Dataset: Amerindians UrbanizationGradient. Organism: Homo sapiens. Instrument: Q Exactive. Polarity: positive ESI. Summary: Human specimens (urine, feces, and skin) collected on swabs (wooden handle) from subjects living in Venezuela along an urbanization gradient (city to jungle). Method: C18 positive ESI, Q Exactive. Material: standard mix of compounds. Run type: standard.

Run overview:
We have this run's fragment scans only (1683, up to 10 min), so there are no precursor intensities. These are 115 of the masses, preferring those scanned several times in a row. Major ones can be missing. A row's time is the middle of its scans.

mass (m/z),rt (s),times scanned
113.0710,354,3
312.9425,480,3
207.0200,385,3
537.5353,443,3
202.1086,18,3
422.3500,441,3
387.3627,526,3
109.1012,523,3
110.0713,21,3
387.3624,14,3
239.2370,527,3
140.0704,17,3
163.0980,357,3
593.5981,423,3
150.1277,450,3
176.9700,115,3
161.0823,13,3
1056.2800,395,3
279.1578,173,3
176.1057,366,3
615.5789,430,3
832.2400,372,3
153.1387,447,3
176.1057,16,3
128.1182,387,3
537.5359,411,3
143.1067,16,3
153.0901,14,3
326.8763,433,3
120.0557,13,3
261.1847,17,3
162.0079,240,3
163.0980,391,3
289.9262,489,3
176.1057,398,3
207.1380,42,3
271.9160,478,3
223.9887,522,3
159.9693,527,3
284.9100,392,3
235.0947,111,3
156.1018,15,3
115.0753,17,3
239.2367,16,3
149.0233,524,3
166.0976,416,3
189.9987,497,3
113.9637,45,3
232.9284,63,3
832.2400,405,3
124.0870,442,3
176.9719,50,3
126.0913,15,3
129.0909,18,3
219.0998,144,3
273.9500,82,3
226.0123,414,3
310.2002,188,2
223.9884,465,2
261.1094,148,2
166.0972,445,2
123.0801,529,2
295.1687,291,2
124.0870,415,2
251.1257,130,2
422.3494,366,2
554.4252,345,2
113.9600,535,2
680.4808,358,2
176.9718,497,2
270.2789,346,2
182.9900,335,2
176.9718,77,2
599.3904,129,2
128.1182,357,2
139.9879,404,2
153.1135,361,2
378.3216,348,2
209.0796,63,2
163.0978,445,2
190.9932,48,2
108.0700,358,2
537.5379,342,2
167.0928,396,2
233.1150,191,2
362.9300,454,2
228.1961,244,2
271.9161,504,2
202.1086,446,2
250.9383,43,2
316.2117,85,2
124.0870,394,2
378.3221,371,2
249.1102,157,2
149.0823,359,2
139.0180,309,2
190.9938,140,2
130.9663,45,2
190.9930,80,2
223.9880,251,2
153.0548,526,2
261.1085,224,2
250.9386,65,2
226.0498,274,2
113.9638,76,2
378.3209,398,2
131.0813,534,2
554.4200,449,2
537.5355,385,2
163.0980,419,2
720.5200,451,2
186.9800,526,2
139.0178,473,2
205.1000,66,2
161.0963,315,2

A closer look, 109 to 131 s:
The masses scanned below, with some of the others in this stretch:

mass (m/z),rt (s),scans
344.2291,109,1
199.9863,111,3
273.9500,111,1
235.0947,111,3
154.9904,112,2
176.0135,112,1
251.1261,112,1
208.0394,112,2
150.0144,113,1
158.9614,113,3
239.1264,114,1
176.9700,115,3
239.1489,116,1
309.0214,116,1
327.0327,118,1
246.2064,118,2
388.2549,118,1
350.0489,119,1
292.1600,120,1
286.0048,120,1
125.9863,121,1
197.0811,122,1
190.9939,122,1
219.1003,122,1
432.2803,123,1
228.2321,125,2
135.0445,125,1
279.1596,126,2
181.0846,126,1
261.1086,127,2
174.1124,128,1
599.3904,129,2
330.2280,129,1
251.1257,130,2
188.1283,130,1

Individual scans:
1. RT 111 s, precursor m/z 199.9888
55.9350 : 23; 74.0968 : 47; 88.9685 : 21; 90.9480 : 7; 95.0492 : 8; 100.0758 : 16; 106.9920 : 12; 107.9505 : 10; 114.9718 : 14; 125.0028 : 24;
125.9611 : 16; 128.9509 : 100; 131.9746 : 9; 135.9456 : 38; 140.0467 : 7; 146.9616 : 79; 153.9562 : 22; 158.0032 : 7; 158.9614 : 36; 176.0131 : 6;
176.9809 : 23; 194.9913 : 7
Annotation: Reads as inorganic or metal-containing ion. Confidence 0.80.

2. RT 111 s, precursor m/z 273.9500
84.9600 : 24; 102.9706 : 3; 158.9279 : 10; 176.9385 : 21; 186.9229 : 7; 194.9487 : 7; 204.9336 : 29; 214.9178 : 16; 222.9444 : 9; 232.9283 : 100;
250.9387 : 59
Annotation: Reads as inorganic or metal-containing ion. Confidence 0.80.

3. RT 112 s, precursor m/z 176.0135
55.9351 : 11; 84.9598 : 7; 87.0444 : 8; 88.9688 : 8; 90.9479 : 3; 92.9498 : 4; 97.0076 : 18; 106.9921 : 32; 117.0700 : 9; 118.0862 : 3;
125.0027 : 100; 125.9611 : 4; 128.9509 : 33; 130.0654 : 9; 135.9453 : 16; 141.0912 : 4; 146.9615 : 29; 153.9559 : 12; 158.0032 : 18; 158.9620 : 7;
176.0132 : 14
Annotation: Mass differences fit H2O to 158.0032.

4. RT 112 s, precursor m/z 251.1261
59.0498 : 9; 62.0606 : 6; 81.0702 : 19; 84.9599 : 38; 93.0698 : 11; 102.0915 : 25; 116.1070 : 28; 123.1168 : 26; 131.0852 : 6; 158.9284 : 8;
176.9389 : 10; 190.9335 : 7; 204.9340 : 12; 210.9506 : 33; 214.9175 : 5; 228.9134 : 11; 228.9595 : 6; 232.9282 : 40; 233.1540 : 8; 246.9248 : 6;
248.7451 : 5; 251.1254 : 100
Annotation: Fragments with one fitting formula: 123.1168 C9H15+, 102.0915 C5H12NO+, 93.0698 C7H9+, 81.0702 C6H9+, 59.0498 C3H7O+.

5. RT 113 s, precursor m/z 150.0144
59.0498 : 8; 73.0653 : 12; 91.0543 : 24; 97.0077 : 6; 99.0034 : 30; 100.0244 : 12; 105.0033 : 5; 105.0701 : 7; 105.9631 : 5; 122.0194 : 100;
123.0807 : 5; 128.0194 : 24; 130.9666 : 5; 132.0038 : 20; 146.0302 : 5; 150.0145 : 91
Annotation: Mass differences fit H2O to 132.0038, CO to 122.0194.

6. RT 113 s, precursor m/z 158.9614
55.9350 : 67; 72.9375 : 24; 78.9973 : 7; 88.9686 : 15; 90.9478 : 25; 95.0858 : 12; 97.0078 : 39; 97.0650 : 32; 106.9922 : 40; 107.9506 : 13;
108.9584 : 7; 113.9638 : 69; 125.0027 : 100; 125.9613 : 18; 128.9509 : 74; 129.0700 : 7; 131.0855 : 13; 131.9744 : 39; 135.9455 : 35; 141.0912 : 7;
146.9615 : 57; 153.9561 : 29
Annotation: Reads as salt cluster ion. Confidence 0.80.

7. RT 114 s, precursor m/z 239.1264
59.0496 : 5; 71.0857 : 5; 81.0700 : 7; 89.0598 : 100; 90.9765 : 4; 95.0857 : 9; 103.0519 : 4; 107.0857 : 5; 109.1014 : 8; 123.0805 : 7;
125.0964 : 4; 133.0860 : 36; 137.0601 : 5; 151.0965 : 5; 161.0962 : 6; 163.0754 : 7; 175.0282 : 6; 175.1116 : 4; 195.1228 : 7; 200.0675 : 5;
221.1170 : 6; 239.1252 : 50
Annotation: Fragments with one fitting formula: 109.1014 C8H13+, 95.0857 C7H11+, 89.0598 C4H9O2+, 81.0700 C6H9+. Often a marker: 89.0598 (polyethylene glycol unit); isomers are possible.

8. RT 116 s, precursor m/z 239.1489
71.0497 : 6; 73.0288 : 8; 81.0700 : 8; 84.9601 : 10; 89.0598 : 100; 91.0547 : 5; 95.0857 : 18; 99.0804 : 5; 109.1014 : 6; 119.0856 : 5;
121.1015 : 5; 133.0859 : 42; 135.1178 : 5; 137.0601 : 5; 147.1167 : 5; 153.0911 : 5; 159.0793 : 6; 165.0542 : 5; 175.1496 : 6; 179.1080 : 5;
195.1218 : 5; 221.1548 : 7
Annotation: Peaks explained: 133.0859 C6H13O3+, 95.0857 C7H11+, 89.0598 C4H9O2+. [M+H]+ of C10H22O6; a weak lead is pentaethylene glycol, OCCOCCOCCOCCOCCO or something close to it. Confidence 0.56.
Candidates for C10H22O6 [M+H]+, with the chance of each: pentaethylene glycol, OCCOCCOCCOCCOCCO: 0.43 | something else: 0.57

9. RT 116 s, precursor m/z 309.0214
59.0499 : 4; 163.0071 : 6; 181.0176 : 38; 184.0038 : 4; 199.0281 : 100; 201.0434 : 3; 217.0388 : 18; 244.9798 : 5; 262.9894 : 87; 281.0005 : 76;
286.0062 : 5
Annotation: Probably not a sample metabolite as such: calcium adduct ion, CaC11H13N2O4S+. Confidence 0.67.

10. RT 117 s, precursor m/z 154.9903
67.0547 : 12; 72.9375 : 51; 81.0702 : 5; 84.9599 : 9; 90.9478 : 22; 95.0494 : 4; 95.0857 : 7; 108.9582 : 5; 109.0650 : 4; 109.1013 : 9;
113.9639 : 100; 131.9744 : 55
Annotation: Reads as inorganic or metal-containing ion. Confidence 0.80.

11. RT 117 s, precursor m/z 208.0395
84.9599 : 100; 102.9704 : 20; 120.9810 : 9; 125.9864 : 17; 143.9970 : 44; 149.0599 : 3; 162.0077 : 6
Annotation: Probably not a sample metabolite as such: calcium adduct ion, CaC7H10N3O2+. Confidence 0.80.

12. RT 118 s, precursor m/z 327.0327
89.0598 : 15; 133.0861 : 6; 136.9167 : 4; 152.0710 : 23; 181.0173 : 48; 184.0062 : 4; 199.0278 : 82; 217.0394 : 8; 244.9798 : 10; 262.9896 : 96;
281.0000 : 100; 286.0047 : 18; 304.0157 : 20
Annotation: Fragments with one fitting formula: 89.0598 C4H9O2+. Often a marker: 89.0598 (polyethylene glycol unit); isomers are possible.

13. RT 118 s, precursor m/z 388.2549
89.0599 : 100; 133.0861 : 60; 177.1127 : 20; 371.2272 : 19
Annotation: Likely Octaethylene glycol, OCCOCCOCCOCCOCCOCCOCCOCCO (C16H34O9, [M+NH4]+). Confidence 0.75.
Candidates for C16H34O9 [M+NH4]+, with the chance of each: Octaethylene glycol, OCCOCCOCCOCCOCCOCCOCCOCCO: 0.75 | something else: 0.25

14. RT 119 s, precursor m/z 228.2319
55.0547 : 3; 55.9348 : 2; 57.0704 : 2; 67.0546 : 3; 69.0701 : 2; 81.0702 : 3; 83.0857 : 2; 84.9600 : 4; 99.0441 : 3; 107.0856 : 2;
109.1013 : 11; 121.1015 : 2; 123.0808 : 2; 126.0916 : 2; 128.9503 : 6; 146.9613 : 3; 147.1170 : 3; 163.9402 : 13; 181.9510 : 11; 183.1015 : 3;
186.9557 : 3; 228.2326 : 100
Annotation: Best ion formula, uncertain: C14H30NO+. The call may need more than this one scan.

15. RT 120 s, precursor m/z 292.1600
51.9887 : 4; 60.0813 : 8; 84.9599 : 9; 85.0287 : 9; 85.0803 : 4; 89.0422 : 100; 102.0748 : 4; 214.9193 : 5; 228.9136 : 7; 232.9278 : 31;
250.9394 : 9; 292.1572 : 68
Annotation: Fragments with one fitting formula: 85.0287 C4H5O2+, 60.0813 C3H10N+.

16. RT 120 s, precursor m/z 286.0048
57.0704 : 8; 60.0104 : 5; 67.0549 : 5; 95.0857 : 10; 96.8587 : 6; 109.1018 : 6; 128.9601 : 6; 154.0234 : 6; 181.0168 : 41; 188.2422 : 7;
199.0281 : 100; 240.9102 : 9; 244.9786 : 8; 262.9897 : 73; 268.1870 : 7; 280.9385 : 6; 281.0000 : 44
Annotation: Fragments with one fitting formula: 67.0549 C5H7+, 57.0704 C4H9+.

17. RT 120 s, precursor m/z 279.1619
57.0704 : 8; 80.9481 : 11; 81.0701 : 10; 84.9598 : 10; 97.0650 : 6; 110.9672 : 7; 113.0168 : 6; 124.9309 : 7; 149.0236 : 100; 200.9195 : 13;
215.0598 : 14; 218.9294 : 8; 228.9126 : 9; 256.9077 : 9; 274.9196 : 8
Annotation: Formula candidates: C13H27O4S+, score 0.09. Fragments with one fitting formula: 81.0701 C6H9+, 57.0704 C4H9+.

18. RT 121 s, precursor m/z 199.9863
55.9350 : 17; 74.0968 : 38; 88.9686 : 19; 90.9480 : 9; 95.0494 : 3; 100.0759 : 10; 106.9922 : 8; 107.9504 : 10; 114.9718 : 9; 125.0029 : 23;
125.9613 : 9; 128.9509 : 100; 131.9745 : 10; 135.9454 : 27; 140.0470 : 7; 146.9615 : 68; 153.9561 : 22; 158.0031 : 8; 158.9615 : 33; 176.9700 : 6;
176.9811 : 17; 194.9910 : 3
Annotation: Reads as inorganic or metal-containing ion. Confidence 0.80.

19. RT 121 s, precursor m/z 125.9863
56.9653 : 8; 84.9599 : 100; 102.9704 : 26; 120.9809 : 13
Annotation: Probably not a sample metabolite as such: calcium adduct ion, CaC3H4NO2+. Confidence 0.65.

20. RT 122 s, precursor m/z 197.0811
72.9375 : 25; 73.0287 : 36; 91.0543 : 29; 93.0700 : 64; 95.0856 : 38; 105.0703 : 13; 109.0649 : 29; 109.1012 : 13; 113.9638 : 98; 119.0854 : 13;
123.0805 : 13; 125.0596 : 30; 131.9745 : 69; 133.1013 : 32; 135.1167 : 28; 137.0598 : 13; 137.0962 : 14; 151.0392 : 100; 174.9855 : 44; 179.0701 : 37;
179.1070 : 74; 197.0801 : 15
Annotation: Mass differences fit H2O to 179.0701, C2H6O to 151.0392, C2H4O2 to 137.0598, C2H2O3 to 123.0805. Fragments with one fitting formula: 109.1012 C8H13+, 95.0856 C7H11+, 93.0700 C7H9+, 91.0543 C7H7+, 73.0287 C3H5O2+. Often a marker: 91.0543 (benzyl or tropylium); isomers are possible.

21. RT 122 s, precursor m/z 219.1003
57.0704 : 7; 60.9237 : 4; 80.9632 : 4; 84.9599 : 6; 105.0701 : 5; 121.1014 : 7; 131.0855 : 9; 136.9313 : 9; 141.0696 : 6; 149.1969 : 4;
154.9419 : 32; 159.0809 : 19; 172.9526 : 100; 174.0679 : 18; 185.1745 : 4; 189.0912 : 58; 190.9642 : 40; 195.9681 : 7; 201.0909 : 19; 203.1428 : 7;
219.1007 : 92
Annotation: Ion formula C13H15O3+; adduct and structure open. This scan alone may not settle the call.

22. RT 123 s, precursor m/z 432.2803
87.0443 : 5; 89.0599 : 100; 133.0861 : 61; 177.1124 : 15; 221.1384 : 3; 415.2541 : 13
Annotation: Fragment formulas: 415.2541 C18H39O10+, 177.1124 C8H17O4+, 133.0861 C6H13O3+, 89.0599 C4H9O2+, 87.0443 C4H7O2+. Likely Nonaethylene glycol, OCCOCCOCCOCCOCCOCCOCCOCCOCCO (C18H38O10, [M+NH4]+). Confidence 0.88. Class: Organooxygen compounds.
Candidates for C18H38O10 [M+NH4]+, with the chance of each: Nonaethylene glycol, OCCOCCOCCOCCOCCOCCOCCOCCOCCO: 0.88 | something else: 0.12

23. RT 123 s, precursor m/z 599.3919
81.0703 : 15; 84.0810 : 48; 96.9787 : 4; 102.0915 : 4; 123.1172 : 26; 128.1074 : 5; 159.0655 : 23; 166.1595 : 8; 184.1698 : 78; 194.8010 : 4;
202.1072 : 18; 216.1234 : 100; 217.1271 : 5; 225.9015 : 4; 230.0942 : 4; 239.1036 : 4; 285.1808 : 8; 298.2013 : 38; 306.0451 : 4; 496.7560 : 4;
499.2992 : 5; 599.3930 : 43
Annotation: Fragment formulas: 298.2013 C16H28NO4+, 216.1234 C10H18NO4+, 184.1698 C11H22NO+, 84.0810 C5H10N+. Best ion formula, uncertain: C31H55N2O9+. Confidence 0.67.

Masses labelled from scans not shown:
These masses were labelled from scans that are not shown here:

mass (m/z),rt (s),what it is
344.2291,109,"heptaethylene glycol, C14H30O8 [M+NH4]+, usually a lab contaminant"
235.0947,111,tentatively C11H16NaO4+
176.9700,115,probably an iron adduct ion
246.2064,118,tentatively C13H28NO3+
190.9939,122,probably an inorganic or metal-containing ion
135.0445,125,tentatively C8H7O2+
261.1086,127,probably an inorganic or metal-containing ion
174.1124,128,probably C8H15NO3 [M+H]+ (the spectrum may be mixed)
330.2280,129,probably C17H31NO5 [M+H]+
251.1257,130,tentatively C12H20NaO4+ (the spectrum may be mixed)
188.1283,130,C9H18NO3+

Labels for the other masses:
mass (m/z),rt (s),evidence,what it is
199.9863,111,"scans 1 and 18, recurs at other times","probably an inorganic or metal-containing ion (perhaps background, or a peak's tail)"
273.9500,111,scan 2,probably an inorganic or metal-containing ion
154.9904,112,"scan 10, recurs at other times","probably an inorganic or metal-containing ion (perhaps background, or a peak's tail)"
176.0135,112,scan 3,unlabelled
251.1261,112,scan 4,unlabelled
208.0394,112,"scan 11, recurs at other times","probably a calcium adduct ion (perhaps background, or a peak's tail)"
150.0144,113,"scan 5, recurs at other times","unlabelled (perhaps background, or a peak's tail)"
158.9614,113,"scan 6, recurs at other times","probably a salt cluster ion (perhaps background, or a peak's tail)"
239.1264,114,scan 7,unlabelled
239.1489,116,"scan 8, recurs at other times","tentatively pentaethylene glycol or an isomer, C10H22O6 [M+H]+, usually a lab contaminant (perhaps background, or a peak's tail)"
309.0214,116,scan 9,probably a calcium adduct ion
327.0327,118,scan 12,unlabelled
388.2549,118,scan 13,"likely Octaethylene glycol, C16H34O9 [M+NH4]+, usually a lab contaminant"
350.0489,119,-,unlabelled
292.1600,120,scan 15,unlabelled
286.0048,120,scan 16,unlabelled
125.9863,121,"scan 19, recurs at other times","probably a calcium adduct ion (perhaps background, or a peak's tail)"
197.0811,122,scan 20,unlabelled
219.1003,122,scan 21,probably C13H15O3+
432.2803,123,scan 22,"likely Nonaethylene glycol, C18H38O10 [M+NH4]+, usually a lab contaminant"
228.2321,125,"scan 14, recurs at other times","tentatively C14H30NO+ (perhaps background, or a peak's tail)"
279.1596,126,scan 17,unlabelled
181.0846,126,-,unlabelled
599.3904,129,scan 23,tentatively C31H55N2O9+